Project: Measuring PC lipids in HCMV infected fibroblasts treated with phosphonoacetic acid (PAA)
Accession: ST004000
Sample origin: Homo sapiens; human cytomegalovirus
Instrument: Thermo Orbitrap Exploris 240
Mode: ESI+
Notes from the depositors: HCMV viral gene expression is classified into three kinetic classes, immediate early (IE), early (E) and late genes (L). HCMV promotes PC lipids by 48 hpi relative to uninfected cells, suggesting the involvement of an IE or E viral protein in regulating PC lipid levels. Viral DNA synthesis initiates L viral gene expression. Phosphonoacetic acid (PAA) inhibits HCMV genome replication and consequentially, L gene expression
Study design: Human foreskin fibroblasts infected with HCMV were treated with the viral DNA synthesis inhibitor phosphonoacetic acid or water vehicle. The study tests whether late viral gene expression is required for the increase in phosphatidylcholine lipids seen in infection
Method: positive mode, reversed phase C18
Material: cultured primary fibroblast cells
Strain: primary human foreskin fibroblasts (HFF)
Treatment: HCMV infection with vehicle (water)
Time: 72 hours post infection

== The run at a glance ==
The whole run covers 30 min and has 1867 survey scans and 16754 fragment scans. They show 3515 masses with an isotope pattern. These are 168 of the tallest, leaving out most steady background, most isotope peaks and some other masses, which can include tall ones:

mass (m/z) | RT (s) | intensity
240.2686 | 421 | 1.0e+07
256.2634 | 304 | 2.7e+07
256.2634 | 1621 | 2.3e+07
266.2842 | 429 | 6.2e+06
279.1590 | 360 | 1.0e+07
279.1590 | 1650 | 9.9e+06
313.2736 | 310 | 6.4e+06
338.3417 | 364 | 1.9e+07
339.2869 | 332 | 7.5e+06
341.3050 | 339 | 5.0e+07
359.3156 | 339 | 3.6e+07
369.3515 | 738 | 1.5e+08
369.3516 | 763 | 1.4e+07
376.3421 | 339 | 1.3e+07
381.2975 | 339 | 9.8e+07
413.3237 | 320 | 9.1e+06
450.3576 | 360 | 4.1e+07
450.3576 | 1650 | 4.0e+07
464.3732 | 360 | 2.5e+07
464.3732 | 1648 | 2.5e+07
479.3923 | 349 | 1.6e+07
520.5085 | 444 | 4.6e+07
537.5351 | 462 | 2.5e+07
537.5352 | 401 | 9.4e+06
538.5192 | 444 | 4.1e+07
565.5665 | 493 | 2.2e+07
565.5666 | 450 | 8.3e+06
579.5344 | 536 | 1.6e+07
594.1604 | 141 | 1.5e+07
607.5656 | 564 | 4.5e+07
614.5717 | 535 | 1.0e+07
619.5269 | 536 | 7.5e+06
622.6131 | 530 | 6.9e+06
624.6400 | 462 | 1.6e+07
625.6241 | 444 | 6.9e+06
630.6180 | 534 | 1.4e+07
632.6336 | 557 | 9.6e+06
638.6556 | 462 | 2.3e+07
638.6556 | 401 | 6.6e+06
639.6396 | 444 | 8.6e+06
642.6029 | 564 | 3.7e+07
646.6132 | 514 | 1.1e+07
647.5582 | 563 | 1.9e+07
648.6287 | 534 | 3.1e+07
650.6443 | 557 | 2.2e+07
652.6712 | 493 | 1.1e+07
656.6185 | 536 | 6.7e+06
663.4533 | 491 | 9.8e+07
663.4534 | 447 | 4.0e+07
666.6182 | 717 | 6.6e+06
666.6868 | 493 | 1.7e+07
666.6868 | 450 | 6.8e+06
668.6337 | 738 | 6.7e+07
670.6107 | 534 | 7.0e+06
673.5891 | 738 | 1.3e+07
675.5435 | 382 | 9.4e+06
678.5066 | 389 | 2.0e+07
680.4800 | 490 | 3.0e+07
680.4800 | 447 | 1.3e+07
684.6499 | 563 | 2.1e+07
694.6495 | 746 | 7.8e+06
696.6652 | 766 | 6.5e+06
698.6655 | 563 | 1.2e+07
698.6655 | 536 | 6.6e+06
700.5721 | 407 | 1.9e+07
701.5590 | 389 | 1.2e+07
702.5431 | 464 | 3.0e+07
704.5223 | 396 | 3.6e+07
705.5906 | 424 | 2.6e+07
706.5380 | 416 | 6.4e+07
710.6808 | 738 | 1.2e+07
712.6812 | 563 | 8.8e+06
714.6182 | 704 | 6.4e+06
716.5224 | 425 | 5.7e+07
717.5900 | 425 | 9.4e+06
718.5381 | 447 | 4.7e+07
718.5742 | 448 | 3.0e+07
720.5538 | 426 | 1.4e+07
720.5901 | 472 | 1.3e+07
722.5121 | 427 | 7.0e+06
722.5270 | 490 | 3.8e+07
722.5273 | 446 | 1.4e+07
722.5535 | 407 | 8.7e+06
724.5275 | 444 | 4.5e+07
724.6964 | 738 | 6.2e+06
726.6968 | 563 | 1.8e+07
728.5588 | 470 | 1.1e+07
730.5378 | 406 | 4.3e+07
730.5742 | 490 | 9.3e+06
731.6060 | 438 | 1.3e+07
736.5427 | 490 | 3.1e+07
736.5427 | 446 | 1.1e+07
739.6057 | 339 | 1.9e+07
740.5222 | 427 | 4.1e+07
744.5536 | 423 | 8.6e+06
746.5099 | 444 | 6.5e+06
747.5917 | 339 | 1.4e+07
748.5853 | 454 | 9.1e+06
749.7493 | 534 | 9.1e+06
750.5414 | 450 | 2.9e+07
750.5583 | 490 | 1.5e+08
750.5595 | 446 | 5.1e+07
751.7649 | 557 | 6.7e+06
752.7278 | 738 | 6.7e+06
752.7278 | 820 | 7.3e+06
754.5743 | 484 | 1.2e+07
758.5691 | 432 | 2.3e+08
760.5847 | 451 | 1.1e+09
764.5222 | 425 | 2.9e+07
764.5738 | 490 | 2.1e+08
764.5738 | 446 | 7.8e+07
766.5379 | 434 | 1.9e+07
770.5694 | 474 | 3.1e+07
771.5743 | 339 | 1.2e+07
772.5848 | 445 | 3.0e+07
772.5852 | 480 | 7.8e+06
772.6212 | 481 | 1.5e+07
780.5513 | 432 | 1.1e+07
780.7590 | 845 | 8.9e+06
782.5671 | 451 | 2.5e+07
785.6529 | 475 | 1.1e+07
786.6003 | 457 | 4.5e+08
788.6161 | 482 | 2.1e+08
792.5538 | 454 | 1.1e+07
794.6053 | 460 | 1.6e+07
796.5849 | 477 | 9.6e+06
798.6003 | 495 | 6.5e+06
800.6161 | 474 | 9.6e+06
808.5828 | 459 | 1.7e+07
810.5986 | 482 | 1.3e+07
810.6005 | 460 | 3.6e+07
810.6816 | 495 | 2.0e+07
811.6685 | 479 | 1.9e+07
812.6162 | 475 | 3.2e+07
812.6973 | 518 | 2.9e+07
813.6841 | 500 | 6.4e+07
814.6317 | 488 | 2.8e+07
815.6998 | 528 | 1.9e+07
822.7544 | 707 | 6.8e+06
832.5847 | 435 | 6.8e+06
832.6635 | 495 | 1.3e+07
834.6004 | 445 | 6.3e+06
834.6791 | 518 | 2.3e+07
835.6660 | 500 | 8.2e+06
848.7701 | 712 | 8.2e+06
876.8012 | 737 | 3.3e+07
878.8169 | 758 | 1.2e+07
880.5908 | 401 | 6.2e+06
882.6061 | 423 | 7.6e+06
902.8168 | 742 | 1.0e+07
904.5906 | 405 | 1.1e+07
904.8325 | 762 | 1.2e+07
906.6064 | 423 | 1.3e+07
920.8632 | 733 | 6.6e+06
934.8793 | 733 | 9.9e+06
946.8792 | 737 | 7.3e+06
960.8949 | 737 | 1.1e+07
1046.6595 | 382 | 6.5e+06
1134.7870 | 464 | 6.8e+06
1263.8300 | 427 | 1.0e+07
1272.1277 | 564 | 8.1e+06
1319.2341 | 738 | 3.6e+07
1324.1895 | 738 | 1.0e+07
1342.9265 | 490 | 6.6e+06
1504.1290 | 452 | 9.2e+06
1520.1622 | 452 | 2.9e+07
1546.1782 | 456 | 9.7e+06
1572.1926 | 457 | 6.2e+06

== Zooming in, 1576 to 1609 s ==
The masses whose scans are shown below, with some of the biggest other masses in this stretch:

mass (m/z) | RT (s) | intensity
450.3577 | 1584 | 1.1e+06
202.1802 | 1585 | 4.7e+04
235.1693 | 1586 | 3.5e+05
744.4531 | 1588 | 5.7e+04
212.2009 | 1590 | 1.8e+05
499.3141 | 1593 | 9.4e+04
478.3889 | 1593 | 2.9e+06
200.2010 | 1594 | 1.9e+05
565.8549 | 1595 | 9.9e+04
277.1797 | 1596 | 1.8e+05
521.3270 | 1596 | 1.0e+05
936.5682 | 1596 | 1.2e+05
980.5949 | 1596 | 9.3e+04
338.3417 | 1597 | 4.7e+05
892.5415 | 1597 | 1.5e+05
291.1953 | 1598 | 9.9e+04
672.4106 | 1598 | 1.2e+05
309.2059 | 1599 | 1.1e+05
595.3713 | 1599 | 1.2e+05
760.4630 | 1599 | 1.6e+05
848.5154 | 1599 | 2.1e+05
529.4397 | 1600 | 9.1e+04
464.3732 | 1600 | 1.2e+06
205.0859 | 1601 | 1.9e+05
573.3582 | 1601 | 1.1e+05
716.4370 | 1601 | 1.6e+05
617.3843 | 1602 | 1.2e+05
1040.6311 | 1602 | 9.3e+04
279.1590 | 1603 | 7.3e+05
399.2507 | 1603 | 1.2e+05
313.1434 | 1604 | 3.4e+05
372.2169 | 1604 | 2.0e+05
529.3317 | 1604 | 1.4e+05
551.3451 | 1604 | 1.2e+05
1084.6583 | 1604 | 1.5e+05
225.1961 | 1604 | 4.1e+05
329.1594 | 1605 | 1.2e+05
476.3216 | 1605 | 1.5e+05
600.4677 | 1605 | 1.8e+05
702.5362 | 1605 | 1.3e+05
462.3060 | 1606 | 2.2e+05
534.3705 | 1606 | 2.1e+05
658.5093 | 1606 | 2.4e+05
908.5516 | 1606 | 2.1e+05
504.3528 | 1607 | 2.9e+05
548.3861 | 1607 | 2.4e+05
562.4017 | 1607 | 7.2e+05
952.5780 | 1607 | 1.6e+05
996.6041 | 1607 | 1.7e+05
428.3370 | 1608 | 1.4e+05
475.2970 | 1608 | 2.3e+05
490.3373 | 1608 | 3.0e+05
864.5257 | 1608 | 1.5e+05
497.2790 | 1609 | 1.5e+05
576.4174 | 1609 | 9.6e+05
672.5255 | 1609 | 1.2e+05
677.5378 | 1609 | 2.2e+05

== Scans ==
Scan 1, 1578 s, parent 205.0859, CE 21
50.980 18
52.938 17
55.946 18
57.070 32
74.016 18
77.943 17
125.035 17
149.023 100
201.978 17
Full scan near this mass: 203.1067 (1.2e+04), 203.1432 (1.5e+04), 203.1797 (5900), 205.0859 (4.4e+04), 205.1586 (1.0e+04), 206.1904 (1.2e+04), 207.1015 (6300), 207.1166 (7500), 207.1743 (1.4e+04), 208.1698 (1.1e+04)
Composition C12H13O3+; not identified further. Confidence 0.97.
Peaks: 57.070 C4H9+ (loss of C8H4O3); 149.023 C8H5O3+ (loss of C4H8)

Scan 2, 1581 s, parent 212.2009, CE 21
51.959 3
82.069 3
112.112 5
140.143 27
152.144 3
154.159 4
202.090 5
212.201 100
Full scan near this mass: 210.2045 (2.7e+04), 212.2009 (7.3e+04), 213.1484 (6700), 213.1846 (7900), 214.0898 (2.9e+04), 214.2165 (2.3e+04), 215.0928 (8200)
Composition C13H26NO+; not identified further. Confidence 0.99.
Peaks: 112.112 C7H14N+ (loss of C6H12O); 140.143 C9H18N+ (loss of C4H8O); 152.144 C10H18N+ (loss of C3H8O); 154.159 C10H20N+ (loss of C3H6O); 212.201 C13H26NO+ (precursor)

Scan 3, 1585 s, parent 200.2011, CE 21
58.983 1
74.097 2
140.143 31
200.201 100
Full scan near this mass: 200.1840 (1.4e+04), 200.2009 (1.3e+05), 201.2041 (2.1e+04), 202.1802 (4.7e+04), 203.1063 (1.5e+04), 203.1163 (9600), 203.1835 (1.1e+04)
Composition C12H26NO+; not identified further. Confidence 0.97.
Peaks: 74.097 C4H12N+ (loss of C8H14O); 140.143 C9H18N+ (loss of C3H8O); 200.201 C12H26NO+ (precursor)

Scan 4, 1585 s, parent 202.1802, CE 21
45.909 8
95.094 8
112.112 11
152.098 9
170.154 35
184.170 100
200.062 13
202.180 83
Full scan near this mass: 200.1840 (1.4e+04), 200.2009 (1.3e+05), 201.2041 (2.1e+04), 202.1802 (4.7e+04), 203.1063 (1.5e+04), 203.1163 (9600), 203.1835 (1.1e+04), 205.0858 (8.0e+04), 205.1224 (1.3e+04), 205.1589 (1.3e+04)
Ion C11H24NO2+, likely [M+H]+ of C11H23NO2; structure open. Confidence 0.96.
Candidates for C11H23NO2 [M+H]+, with the chance of each: 11-aminoundecanoicacid, NCCCCCCCCCCC(=O)O: 0.11; not listed: 0.89
Peaks: 112.112 C7H14N+ (loss of C4H10O2); 170.154 C10H20NO+ (loss of CH4O); 184.170 C11H22NO+ (loss of H2O); 202.180 C11H24NO2+ (precursor)

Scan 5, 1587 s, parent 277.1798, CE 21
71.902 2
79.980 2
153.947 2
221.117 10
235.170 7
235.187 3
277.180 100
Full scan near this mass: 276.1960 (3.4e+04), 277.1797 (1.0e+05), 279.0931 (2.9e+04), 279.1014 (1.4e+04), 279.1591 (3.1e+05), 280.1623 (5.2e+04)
Composition C17H25O3+; not identified further. Confidence 0.94.
Peaks: 221.117 C13H17O3+ (loss of C4H8); 235.170 C15H23O2+ (loss of C2H2O); 277.180 C17H25O3+ (precursor)

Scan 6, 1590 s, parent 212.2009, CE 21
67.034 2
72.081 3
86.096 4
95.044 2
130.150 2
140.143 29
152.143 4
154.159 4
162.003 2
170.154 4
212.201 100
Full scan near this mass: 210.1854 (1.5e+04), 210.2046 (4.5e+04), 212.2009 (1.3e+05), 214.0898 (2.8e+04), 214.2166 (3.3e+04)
Composition C13H26NO+; not identified further. Confidence 0.99.
Peaks: 72.081 C4H10N+ (loss of C9H16O); 86.096 C5H12N+ (loss of C8H14O); 140.143 C9H18N+ (loss of C4H8O); 152.143 C10H18N+ (loss of C3H8O); 154.159 C10H20N+ (loss of C3H6O); 170.154 C10H20NO+ (loss of C3H6); 212.201 C13H26NO+ (precursor)

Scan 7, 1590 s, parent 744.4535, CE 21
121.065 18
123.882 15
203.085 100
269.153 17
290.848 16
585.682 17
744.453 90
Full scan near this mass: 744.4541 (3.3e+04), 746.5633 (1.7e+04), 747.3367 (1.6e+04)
Ranked ion formulas (unconfirmed): C38H66NO13+ 0.26. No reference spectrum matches.

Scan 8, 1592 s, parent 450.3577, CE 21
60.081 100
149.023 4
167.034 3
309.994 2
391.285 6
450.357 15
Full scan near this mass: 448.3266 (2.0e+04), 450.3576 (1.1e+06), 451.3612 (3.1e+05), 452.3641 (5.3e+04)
Composition C27H48NO4+; not identified further. Confidence 0.97.
Peaks: 60.081 C3H10N+; 149.023 C8H5O3+; 391.285 C24H39O4+ (loss of C3H9N); 450.357 C27H48NO4+ (precursor)

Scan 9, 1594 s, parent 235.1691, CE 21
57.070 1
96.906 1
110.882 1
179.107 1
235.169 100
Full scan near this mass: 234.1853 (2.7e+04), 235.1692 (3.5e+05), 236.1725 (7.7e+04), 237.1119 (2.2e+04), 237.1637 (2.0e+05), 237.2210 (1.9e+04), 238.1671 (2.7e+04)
Composition C15H23O2+; not identified further. Confidence 0.96.
Candidates for C15H22O2 [M+H]+, with the chance of each: 3,5-Di-tert-butylsalicylaldehyde, CC(C)(C)c1cc(C=O)c(O)c(C(C)(C)C)c1: 0.26; 3,5-Ditert-butyl-4-hydroxybenzaldehyde, CC(C)(C)c1cc(C=O)cc(C(C)(C)C)c1O: 0.10; butan-2-yl 4-tert-butylbenzoate, CCC(C)OC(=O)c1ccc(C(C)(C)C)cc1: 0.03; not listed: 0.61
Peaks: 57.070 C4H9+ (loss of C11H14O2); 179.107 C11H15O2+ (loss of C4H8); 235.169 C15H23O2+ (precursor)

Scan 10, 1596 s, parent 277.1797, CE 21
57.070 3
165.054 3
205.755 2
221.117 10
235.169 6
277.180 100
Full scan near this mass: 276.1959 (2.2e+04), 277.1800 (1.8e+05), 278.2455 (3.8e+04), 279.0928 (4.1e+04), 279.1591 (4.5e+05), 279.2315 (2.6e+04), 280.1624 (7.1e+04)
Composition C17H25O3+; not identified further. Confidence 0.99.
Candidates for C17H24O3 [M+H]+, with the chance of each: (2,6-ditert-butyl-4-formylphenyl) acetate, CC(=O)Oc1c(C(C)(C)C)cc(C=O)cc1C(C)(C)C: 0.26; not listed: 0.74
Peaks: 57.070 C4H9+; 165.054 C9H9O3+ (loss of C8H16); 221.117 C13H17O3+ (loss of C4H8); 235.169 C15H23O2+ (loss of C2H2O); 277.180 C17H25O3+ (precursor)

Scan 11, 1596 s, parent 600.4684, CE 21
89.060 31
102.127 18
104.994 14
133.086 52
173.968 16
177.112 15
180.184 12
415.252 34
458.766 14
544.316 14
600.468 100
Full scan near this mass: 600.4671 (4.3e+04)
Composition C30H66NO10+; not identified further. Confidence 1.00.
Peaks: 89.060 C4H9O2+; 133.086 C6H13O3+; 177.112 C8H17O4+; 600.468 C30H66NO10+ (precursor)

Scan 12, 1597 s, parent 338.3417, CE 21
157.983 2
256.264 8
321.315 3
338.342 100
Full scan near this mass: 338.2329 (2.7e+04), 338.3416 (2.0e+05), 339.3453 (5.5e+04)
Composition C22H44NO+; not identified further. Confidence 0.96.
Candidates for C22H43NO [M+H]+, with the chance of each: N-cyclohexylhexadecanamide, CCCCCCCCCCCCCCCC(=O)NC1CCCCC1: 0.14; not listed: 0.86
Peaks: 256.264 C16H34NO+ (loss of C6H10); 321.315 C22H41O+ (loss of NH3); 338.342 C22H44NO+ (precursor)

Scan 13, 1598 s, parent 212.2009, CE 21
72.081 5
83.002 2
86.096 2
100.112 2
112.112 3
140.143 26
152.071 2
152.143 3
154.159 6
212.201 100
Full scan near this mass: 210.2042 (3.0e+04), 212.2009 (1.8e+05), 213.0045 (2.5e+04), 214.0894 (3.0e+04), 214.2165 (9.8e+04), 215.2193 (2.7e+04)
Composition C13H26NO+; not identified further. Confidence 0.99.
Peaks: 72.081 C4H10N+ (loss of C9H16O); 86.096 C5H12N+ (loss of C8H14O); 100.112 C6H14N+ (loss of C7H12O); 112.112 C7H14N+ (loss of C6H12O); 140.143 C9H18N+ (loss of C4H8O); 152.143 C10H18N+ (loss of C3H8O); 154.159 C10H20N+ (loss of C3H6O); 212.201 C13H26NO+ (precursor)

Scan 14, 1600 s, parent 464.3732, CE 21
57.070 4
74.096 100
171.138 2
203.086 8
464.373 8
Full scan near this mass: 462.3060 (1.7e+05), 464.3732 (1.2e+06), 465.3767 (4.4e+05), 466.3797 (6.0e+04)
Best ion formula, uncertain: C28H50NO4+. Confidence 0.78.
Peaks: 74.096 C4H12N+; 464.373 C28H50NO4+ (precursor)

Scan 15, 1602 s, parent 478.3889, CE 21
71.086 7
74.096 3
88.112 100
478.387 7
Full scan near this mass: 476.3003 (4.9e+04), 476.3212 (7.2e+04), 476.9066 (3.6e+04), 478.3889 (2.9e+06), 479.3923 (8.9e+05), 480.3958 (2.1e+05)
Best ion formula, uncertain: C29H52NO4+. Confidence 0.86. Likely class: Steroids and steroid derivatives.
Peaks: 71.086 C5H11+; 88.112 C5H14N+; 478.387 C29H52NO4+ (precursor)

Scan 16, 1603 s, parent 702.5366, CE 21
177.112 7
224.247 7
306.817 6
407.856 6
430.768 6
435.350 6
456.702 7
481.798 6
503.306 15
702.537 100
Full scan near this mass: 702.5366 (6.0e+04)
Best ion formula, uncertain: C35H76NO12+. A better scan would help confirm this.

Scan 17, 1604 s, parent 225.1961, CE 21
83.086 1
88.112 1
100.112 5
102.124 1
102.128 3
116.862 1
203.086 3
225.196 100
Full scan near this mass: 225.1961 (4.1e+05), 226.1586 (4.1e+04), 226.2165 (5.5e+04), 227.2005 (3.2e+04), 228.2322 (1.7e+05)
Composition C13H25N2O+; not identified further. Confidence 0.95.
Peaks: 83.086 C6H11+ (loss of C7H14N2O); 88.112 C5H14N+ (loss of C8H11NO); 100.112 C6H14N+ (loss of C7H11NO); 102.128 C6H16N+ (loss of C7H9NO); 225.196 C13H25N2O+ (precursor)

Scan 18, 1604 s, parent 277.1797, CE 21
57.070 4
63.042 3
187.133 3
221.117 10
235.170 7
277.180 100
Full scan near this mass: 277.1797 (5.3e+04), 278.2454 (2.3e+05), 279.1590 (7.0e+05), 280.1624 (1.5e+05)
Composition C17H25O3+; not identified further. Confidence 0.99.
Peaks: 57.070 C4H9+; 187.133 C10H19O3+ (loss of C7H6); 221.117 C13H17O3+ (loss of C4H8); 235.170 C15H23O2+ (loss of C2H2O); 277.180 C17H25O3+ (precursor)

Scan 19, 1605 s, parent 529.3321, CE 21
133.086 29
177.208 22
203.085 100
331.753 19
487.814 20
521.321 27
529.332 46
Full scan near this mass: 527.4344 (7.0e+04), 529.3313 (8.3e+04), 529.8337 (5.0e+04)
Ranked ion formulas (unconfirmed): C35H45O4+ 0.08. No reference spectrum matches.

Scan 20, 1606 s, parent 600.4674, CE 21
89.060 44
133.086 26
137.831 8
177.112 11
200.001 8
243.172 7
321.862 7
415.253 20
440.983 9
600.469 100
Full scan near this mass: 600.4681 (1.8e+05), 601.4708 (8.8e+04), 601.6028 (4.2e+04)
Likely Polidocanol, CCCCCCCCCCCCOCCOCCOCCOCCOCCOCCOCCOCCOCCO or a close isomer (C30H62O10, [M+NH4]+). Confidence 0.82.
Peaks: 89.060 C4H9O2+; 133.086 C6H13O3+; 177.112 C8H17O4+; 415.253 C18H39O10+ (loss of C12H27N); 600.469 C30H66NO10+ (precursor)

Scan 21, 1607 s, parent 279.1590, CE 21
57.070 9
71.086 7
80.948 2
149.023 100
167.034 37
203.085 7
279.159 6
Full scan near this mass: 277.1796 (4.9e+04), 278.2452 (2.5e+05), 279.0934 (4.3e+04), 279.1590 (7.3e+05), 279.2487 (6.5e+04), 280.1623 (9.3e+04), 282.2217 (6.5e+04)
Composition C16H23O4+; not identified further. Confidence 1.00.
Peaks: 57.070 C4H9+; 71.086 C5H11+; 149.023 C8H5O3+ (loss of C8H18O); 167.034 C8H7O4+ (loss of C8H16); 279.159 C16H23O4+ (precursor)

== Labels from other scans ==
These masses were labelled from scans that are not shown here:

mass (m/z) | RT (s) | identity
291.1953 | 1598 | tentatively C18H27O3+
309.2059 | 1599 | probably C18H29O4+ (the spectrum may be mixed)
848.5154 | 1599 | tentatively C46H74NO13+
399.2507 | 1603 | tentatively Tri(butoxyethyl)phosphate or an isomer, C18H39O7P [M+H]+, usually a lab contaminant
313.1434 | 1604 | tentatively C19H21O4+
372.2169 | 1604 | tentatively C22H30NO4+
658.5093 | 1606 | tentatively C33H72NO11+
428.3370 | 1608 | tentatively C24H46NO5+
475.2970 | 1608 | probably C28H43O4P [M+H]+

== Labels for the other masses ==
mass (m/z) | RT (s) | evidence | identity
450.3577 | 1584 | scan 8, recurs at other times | C27H48NO4+ (perhaps background, or a peak's tail)
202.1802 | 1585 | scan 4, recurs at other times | probably C11H23NO2 [M+H]+ (perhaps background, or a peak's tail)
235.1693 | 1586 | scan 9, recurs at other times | C15H23O2+ (perhaps background, or a peak's tail)
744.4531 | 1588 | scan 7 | no label
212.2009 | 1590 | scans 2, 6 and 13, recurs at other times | C13H26NO+ (perhaps background, or a peak's tail)
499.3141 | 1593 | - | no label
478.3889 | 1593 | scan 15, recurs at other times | tentatively C29H52NO4+ (perhaps background, or a peak's tail)
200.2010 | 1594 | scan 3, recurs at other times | C12H26NO+ (perhaps background, or a peak's tail)
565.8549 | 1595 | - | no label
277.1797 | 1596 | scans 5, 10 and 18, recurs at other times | C17H25O3+ (perhaps background, or a peak's tail)
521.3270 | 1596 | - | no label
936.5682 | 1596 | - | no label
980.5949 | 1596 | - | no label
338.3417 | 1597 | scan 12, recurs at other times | C22H44NO+ (perhaps background, or a peak's tail)
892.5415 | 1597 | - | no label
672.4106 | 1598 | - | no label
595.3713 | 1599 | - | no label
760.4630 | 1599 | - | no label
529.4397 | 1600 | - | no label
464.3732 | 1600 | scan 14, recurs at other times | tentatively C28H50NO4+ (perhaps background, or a peak's tail)
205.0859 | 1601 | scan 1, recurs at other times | C12H13O3+ (perhaps background, or a peak's tail)
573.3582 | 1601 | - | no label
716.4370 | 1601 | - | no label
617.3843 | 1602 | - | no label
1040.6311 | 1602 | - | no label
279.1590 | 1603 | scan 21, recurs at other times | C16H23O4+ (perhaps background, or a peak's tail)
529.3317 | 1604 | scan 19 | no label
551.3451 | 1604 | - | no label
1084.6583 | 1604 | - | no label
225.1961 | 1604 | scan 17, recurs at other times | C13H25N2O+ (perhaps background, or a peak's tail)
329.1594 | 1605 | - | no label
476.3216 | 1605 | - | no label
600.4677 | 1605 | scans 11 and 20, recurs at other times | likely Polidocanol or an isomer, C30H62O10 [M+NH4]+, usually a lab contaminant (perhaps background, or a peak's tail)
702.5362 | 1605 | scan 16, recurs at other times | tentatively C35H76NO12+ (perhaps background, or a peak's tail)
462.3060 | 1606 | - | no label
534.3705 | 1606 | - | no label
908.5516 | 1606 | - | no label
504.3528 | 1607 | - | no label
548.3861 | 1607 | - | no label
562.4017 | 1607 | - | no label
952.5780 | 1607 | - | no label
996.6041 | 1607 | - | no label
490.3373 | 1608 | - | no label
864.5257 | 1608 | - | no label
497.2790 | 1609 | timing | probably [M+Na]+ of the molecule that gives 475.2970 (C28H43O4P)
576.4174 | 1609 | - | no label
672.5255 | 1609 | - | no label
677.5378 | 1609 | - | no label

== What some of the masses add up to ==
- At 1608 s, 2 masses probably come from one molecule, C28H43O4P: 475.2970 [M+H]+ and 497.2790 [M+Na]+.